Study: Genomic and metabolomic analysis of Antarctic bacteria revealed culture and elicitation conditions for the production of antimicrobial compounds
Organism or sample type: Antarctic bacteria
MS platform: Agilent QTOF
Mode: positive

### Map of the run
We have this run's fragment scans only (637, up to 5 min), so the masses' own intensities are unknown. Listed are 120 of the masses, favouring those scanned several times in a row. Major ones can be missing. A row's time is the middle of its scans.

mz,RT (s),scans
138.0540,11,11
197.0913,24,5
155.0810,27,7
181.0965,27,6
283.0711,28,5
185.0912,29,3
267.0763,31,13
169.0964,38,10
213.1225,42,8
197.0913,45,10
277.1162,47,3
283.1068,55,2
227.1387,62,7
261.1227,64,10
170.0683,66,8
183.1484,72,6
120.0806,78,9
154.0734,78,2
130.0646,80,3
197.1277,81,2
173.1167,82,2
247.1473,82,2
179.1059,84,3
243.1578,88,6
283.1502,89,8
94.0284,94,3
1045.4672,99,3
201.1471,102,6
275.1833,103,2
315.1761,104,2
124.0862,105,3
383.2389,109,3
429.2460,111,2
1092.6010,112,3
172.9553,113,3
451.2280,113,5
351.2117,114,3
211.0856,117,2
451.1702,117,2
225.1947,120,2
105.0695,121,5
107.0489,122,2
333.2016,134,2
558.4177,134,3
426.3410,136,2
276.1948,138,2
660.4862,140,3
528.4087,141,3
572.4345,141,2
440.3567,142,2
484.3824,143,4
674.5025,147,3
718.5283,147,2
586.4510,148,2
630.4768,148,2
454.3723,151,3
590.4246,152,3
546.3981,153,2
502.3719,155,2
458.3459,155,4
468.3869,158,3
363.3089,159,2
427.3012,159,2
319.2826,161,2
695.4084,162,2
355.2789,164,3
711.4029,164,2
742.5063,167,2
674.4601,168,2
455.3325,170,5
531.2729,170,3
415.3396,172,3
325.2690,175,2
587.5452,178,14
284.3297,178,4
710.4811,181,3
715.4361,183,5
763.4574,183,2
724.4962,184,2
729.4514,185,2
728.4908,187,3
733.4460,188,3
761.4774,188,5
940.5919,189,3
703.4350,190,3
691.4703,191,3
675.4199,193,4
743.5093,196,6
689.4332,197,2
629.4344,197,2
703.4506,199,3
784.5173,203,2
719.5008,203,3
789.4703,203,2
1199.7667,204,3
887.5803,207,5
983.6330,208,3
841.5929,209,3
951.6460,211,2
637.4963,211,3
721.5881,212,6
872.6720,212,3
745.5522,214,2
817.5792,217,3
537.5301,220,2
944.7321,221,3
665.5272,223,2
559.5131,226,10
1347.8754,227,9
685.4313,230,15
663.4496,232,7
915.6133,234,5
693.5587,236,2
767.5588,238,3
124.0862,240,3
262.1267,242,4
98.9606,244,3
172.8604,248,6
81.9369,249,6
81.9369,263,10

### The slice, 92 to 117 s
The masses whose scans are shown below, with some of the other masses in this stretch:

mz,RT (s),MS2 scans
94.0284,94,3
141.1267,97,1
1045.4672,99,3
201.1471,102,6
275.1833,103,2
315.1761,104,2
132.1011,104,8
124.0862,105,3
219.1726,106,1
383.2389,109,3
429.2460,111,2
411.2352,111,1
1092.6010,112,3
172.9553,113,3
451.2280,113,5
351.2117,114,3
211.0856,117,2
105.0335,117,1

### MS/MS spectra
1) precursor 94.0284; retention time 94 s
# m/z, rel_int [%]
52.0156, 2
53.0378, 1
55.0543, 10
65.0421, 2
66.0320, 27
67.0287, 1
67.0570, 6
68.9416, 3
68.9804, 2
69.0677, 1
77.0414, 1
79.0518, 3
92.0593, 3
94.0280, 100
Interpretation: C5H4NO+; most likely C5H3NO as [M+H]+. No structure assigned. Confidence 0.75.
Chance of each structure:
- 5-aminopenta-2,4-diynal, NC#CC#CC=O as [M+H]+, p=9%
- Pyrrole-2-carboxylic acid, O=C(O)c1ccc[nH]1 as [M+H-H2O]+, p=4%
- N,N-diethynylformamide, C#CN(C#C)C=O as [M+H]+, p=4%
- O=c1c2cc[nH]c12 as [M+H]+ (in silico), p=4%
- other, p=79%
Peaks:
- 66.0320 C4H4N+
- 94.0280 precursor

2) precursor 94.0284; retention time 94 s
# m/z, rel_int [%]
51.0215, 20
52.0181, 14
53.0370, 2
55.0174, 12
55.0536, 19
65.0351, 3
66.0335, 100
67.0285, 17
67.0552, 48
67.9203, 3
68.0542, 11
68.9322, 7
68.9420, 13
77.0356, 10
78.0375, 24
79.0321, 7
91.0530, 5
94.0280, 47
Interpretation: C5H4NO+; most likely C5H3NO as [M+H]+. No structure assigned. Confidence 0.79.
Peaks:
- 51.0215 C4H3+
- 52.0181 C3H2N+
- 55.0174 C3H3O+
- 66.0335 C4H4N+
- 94.0280 precursor

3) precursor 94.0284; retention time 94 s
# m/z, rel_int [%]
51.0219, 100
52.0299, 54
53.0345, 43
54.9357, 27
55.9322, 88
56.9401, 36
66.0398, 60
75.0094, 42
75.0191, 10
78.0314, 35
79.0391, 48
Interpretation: Best ion formula, uncertain: C5H4NO+. Much of the strong signal is not assigned to this ion.

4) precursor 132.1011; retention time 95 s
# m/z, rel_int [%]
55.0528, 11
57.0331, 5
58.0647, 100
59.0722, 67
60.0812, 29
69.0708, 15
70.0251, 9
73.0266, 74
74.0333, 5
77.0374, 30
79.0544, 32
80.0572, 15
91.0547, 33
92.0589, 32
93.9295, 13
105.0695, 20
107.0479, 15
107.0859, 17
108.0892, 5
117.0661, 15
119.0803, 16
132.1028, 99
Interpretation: C6H14NO2+; most likely C6H13NO2 as [M+H]+. No structure assigned. Confidence 0.81.
Peaks:
- 55.0528 C4H7+
- 57.0331 C3H5O+
- 58.0647 C3H8N+
- 60.0812 C3H10N+
- 69.0708 C5H9+
- 73.0266 C3H5O2+
- 79.0544 C6H7+
- 132.1028 precursor

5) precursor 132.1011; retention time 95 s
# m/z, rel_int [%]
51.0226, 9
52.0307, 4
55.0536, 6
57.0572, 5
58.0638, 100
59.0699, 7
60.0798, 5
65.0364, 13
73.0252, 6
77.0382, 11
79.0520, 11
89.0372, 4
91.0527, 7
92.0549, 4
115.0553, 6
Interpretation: Composition C6H14NO2+; not identified further. A better scan would help confirm this. Confidence 0.98.
Peaks:
- 51.0226 C4H3+
- 55.0536 C4H7+
- 58.0638 C3H8N+
- 60.0798 C3H10N+

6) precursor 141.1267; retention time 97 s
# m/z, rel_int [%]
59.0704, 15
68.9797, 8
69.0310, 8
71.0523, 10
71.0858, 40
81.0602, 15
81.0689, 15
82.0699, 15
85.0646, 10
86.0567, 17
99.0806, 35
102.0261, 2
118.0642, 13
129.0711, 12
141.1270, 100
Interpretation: C9H17O+; most likely C9H16O as [M+H]+. No structure assigned.

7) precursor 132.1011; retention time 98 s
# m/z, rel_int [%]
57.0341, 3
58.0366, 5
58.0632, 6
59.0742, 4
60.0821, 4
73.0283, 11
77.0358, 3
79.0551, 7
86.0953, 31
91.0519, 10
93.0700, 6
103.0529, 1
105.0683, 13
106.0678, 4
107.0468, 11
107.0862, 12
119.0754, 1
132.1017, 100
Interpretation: Composition C6H14NO2+; not identified further. A better scan would help confirm this.

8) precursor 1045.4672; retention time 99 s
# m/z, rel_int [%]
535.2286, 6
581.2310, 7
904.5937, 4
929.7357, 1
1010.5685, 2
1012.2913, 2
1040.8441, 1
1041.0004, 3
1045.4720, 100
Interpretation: Composition C46H77O26+; not identified further. This ion alone may not settle the call.

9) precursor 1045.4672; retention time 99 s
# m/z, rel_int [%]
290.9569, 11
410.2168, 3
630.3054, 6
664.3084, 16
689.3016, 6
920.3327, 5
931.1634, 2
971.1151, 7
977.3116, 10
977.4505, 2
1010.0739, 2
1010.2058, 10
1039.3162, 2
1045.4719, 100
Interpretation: Composition C46H77O26+; not identified further. This ion alone may not settle the call.

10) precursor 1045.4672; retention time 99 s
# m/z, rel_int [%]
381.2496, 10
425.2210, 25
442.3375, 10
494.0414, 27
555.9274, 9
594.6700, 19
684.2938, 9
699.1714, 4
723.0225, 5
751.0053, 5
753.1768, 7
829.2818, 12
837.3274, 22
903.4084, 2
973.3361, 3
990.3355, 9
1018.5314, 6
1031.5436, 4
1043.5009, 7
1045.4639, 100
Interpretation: C46H77O26+; most likely C23H38O13 as [2M+H]+. No structure assigned. This ion alone may not settle the call. Confidence 0.88.
Peaks:
- 381.2496 C18H37O8+
- 425.2210 C33H29+
- 829.2818 C30H53O26+
- 903.4084 C39H67O23+
- 1045.4639 precursor

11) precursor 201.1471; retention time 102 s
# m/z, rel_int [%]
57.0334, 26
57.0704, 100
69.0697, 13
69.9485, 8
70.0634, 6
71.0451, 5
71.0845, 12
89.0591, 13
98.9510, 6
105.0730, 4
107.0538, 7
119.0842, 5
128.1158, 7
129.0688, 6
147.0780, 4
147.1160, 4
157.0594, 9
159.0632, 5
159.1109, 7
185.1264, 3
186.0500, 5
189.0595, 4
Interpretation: C11H21O3+; most likely C11H20O3 as [M+H]+. No structure assigned. Confidence 0.86.
Peaks:
- 57.0334 C3H5O+
- 57.0704 C4H9+
- 69.0697 C5H9+
- 71.0845 C5H11+
- 119.0842 C9H11+
- 147.1160 C11H15+

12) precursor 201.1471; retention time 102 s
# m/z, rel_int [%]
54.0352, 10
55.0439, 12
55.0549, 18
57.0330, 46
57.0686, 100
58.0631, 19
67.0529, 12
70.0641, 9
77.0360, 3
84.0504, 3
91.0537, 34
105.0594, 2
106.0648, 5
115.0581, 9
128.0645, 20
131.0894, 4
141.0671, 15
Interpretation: Composition C11H21O3+; not identified further. Confidence 0.92.
Peaks:
- 55.0549 C4H7+
- 57.0330 C3H5O+
- 57.0686 C4H9+
- 67.0529 C5H7+
- 91.0537 C7H7+

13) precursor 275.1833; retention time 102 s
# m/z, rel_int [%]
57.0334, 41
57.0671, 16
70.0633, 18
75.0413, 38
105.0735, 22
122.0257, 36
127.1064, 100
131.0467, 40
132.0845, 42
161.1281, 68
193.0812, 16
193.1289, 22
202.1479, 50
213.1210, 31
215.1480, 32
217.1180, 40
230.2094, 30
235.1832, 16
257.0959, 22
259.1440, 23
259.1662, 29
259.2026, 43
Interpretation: By mass alone: 70.0633 C4H8N+, 57.0334 C3H5O+. Commonly read as 70.0633 (proline immonium), though other structures fit.

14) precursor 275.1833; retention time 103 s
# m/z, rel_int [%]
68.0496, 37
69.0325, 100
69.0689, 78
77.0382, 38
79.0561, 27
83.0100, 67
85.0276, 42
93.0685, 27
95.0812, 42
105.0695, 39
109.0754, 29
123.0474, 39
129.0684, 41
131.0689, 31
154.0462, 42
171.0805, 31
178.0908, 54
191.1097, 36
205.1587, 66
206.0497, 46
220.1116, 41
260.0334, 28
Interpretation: Best ion formula, uncertain: C14H27O5+. A better scan would help confirm this. Much of the strong signal is not assigned to this ion.

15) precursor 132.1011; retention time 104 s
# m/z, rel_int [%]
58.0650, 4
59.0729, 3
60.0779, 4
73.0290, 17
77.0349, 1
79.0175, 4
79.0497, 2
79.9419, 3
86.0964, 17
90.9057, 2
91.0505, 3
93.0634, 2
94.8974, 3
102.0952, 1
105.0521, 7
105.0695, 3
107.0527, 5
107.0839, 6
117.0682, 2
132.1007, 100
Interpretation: C6H14NO2+; most likely C6H13NO2 as [M+H]+. No structure assigned.

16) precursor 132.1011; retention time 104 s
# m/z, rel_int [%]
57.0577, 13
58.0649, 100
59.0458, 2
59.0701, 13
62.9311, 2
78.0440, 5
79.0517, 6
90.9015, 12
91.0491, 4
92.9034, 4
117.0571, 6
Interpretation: Composition C6H14NO2+; not identified further. A better scan would help confirm this. Confidence 0.98.
Chance of each structure:
- Alanine betaine, CC(C(=O)[O-])[N+](C)(C)C as [M+H]+, p=30%
- (2-methoxy-2-oxoethyl)-trimethylazanium, COC(=O)C[N+](C)(C)C as [M]+, p=6%
- Beta-alanine betaine, C[N+](C)(C)CCC(=O)[O-] as [M+H]+, p=4%
- (3-hydroxy-2-oxopropyl)-trimethylazanium, C[N+](C)(C)CC(=O)CO as [M]+, p=3%
- other, p=57%
Peaks:
- 58.0649 C3H8N+

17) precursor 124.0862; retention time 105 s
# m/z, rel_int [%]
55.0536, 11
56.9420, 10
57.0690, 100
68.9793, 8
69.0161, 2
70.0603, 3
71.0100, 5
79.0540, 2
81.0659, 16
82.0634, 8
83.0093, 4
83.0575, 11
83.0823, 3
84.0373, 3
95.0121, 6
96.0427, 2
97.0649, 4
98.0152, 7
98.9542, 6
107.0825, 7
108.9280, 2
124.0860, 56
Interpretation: Best ion formula, uncertain: C6H10N3+. Confidence 0.61.
Chance of each structure for C6H9N3 [M+H]+:
- 1-azido-1-cyclopropylcyclopropane, [N-]=[N+]=NC1(C2CC2)CC1, p=13%
- 1-azido-3-methylbicyclo[1.1.1]pentane, CC12CC(N=[N+]=[N-])(C1)C2, p=8%
- 2-azidobicyclo[3.1.0]hexane, [N-]=[N+]=NC1CCC2CC21, p=6%
- other, p=73%
Peaks:
- 55.0536 C4H7+
- 57.0690 C4H9+
- 82.0634 C5H8N+
- 124.0860 precursor

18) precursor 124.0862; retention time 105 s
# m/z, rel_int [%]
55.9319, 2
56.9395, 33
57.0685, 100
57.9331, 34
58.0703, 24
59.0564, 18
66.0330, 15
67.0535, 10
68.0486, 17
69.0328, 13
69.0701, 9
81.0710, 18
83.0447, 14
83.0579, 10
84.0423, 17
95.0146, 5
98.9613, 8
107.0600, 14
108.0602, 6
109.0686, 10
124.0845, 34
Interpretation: C6H10N3+; most likely C6H9N3 as [M+H]+. No structure assigned. Confidence 0.73.
Peaks:
- 57.0685 C4H9+
- 66.0330 C4H4N+
- 67.0535 C5H7+
- 68.0486 C4H6N+
- 69.0701 C5H9+
- 107.0600 C6H7N2+

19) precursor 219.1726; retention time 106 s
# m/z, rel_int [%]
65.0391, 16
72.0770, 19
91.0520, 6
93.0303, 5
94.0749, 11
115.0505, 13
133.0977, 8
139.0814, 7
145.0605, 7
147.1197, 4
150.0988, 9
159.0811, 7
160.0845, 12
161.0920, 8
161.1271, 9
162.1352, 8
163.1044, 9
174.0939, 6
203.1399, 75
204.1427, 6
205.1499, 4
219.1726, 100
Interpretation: Composition C15H23O+; not identified further. A better scan would help confirm this. Much of the strong signal is not assigned to this ion.

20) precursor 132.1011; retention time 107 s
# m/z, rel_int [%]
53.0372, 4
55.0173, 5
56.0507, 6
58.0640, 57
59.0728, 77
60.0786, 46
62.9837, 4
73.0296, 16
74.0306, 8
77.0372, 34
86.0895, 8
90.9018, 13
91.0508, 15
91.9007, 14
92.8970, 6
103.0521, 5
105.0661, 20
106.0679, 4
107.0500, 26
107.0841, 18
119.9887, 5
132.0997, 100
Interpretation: By mass alone: 73.0296 C3H5O2+, 58.0640 C3H8N+, 56.0507 C3H6N+.

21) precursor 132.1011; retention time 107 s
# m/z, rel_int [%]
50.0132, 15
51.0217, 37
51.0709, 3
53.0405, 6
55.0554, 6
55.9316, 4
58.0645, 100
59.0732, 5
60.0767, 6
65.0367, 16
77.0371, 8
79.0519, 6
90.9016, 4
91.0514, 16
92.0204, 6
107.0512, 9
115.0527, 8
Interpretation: C6H14NO2+; most likely C6H13NO2 as [M+H]+. No structure assigned. A better scan would help confirm this. Confidence 0.82.
Peaks:
- 51.0217 C4H3+
- 55.0554 C4H7+
- 58.0645 C3H8N+
- 65.0367 C5H5+

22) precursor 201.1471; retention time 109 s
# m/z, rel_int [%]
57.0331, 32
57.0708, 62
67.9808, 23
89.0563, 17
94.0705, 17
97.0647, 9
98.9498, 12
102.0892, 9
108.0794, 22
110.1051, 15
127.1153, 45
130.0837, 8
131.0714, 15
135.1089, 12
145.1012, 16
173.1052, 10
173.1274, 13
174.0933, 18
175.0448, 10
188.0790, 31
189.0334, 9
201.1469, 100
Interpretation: Best ion formula, uncertain: C11H21O3+.

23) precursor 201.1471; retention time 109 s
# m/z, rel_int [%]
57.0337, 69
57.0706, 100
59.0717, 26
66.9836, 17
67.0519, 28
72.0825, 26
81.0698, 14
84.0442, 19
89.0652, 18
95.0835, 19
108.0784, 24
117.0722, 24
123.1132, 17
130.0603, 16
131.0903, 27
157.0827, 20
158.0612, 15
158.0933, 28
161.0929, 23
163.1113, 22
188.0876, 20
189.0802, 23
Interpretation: Best ion formula, uncertain: C11H21O3+. Much of the strong signal is not assigned to this ion.

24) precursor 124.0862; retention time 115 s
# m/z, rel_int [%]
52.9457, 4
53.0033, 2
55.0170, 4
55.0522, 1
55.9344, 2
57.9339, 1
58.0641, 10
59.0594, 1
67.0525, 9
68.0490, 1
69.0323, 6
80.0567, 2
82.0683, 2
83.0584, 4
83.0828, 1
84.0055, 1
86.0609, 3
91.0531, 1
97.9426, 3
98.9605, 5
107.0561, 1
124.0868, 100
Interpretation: Best ion formula, uncertain: C6H10N3+. Confidence 0.79.
Peaks:
- 58.0641 C3H8N+
- 59.0594 C2H7N2+
- 67.0525 C5H7+
- 68.0490 C4H6N+
- 124.0868 precursor

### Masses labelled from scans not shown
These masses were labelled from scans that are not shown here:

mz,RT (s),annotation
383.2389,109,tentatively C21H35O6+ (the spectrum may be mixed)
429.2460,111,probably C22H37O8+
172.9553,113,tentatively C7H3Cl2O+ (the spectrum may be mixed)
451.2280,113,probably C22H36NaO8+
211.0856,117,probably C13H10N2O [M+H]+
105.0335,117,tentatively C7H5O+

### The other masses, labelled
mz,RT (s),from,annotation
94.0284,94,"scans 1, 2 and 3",probably C5H3NO [M+H]+
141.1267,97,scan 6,probably C9H16O [M+H]+
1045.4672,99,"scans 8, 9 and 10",probably C23H38O13 [2M+H]+
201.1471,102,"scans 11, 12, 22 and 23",probably C11H20O3 [M+H]+
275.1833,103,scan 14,tentatively C14H27O5+ (the spectrum may be mixed)
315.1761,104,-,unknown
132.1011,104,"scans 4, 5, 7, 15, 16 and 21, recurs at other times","probably C6H13NO2 [M+H]+ (perhaps background, or a peak's tail)"
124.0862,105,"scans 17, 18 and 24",probably C6H9N3 [M+H]+
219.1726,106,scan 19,probably C15H23O+ (the spectrum may be mixed)
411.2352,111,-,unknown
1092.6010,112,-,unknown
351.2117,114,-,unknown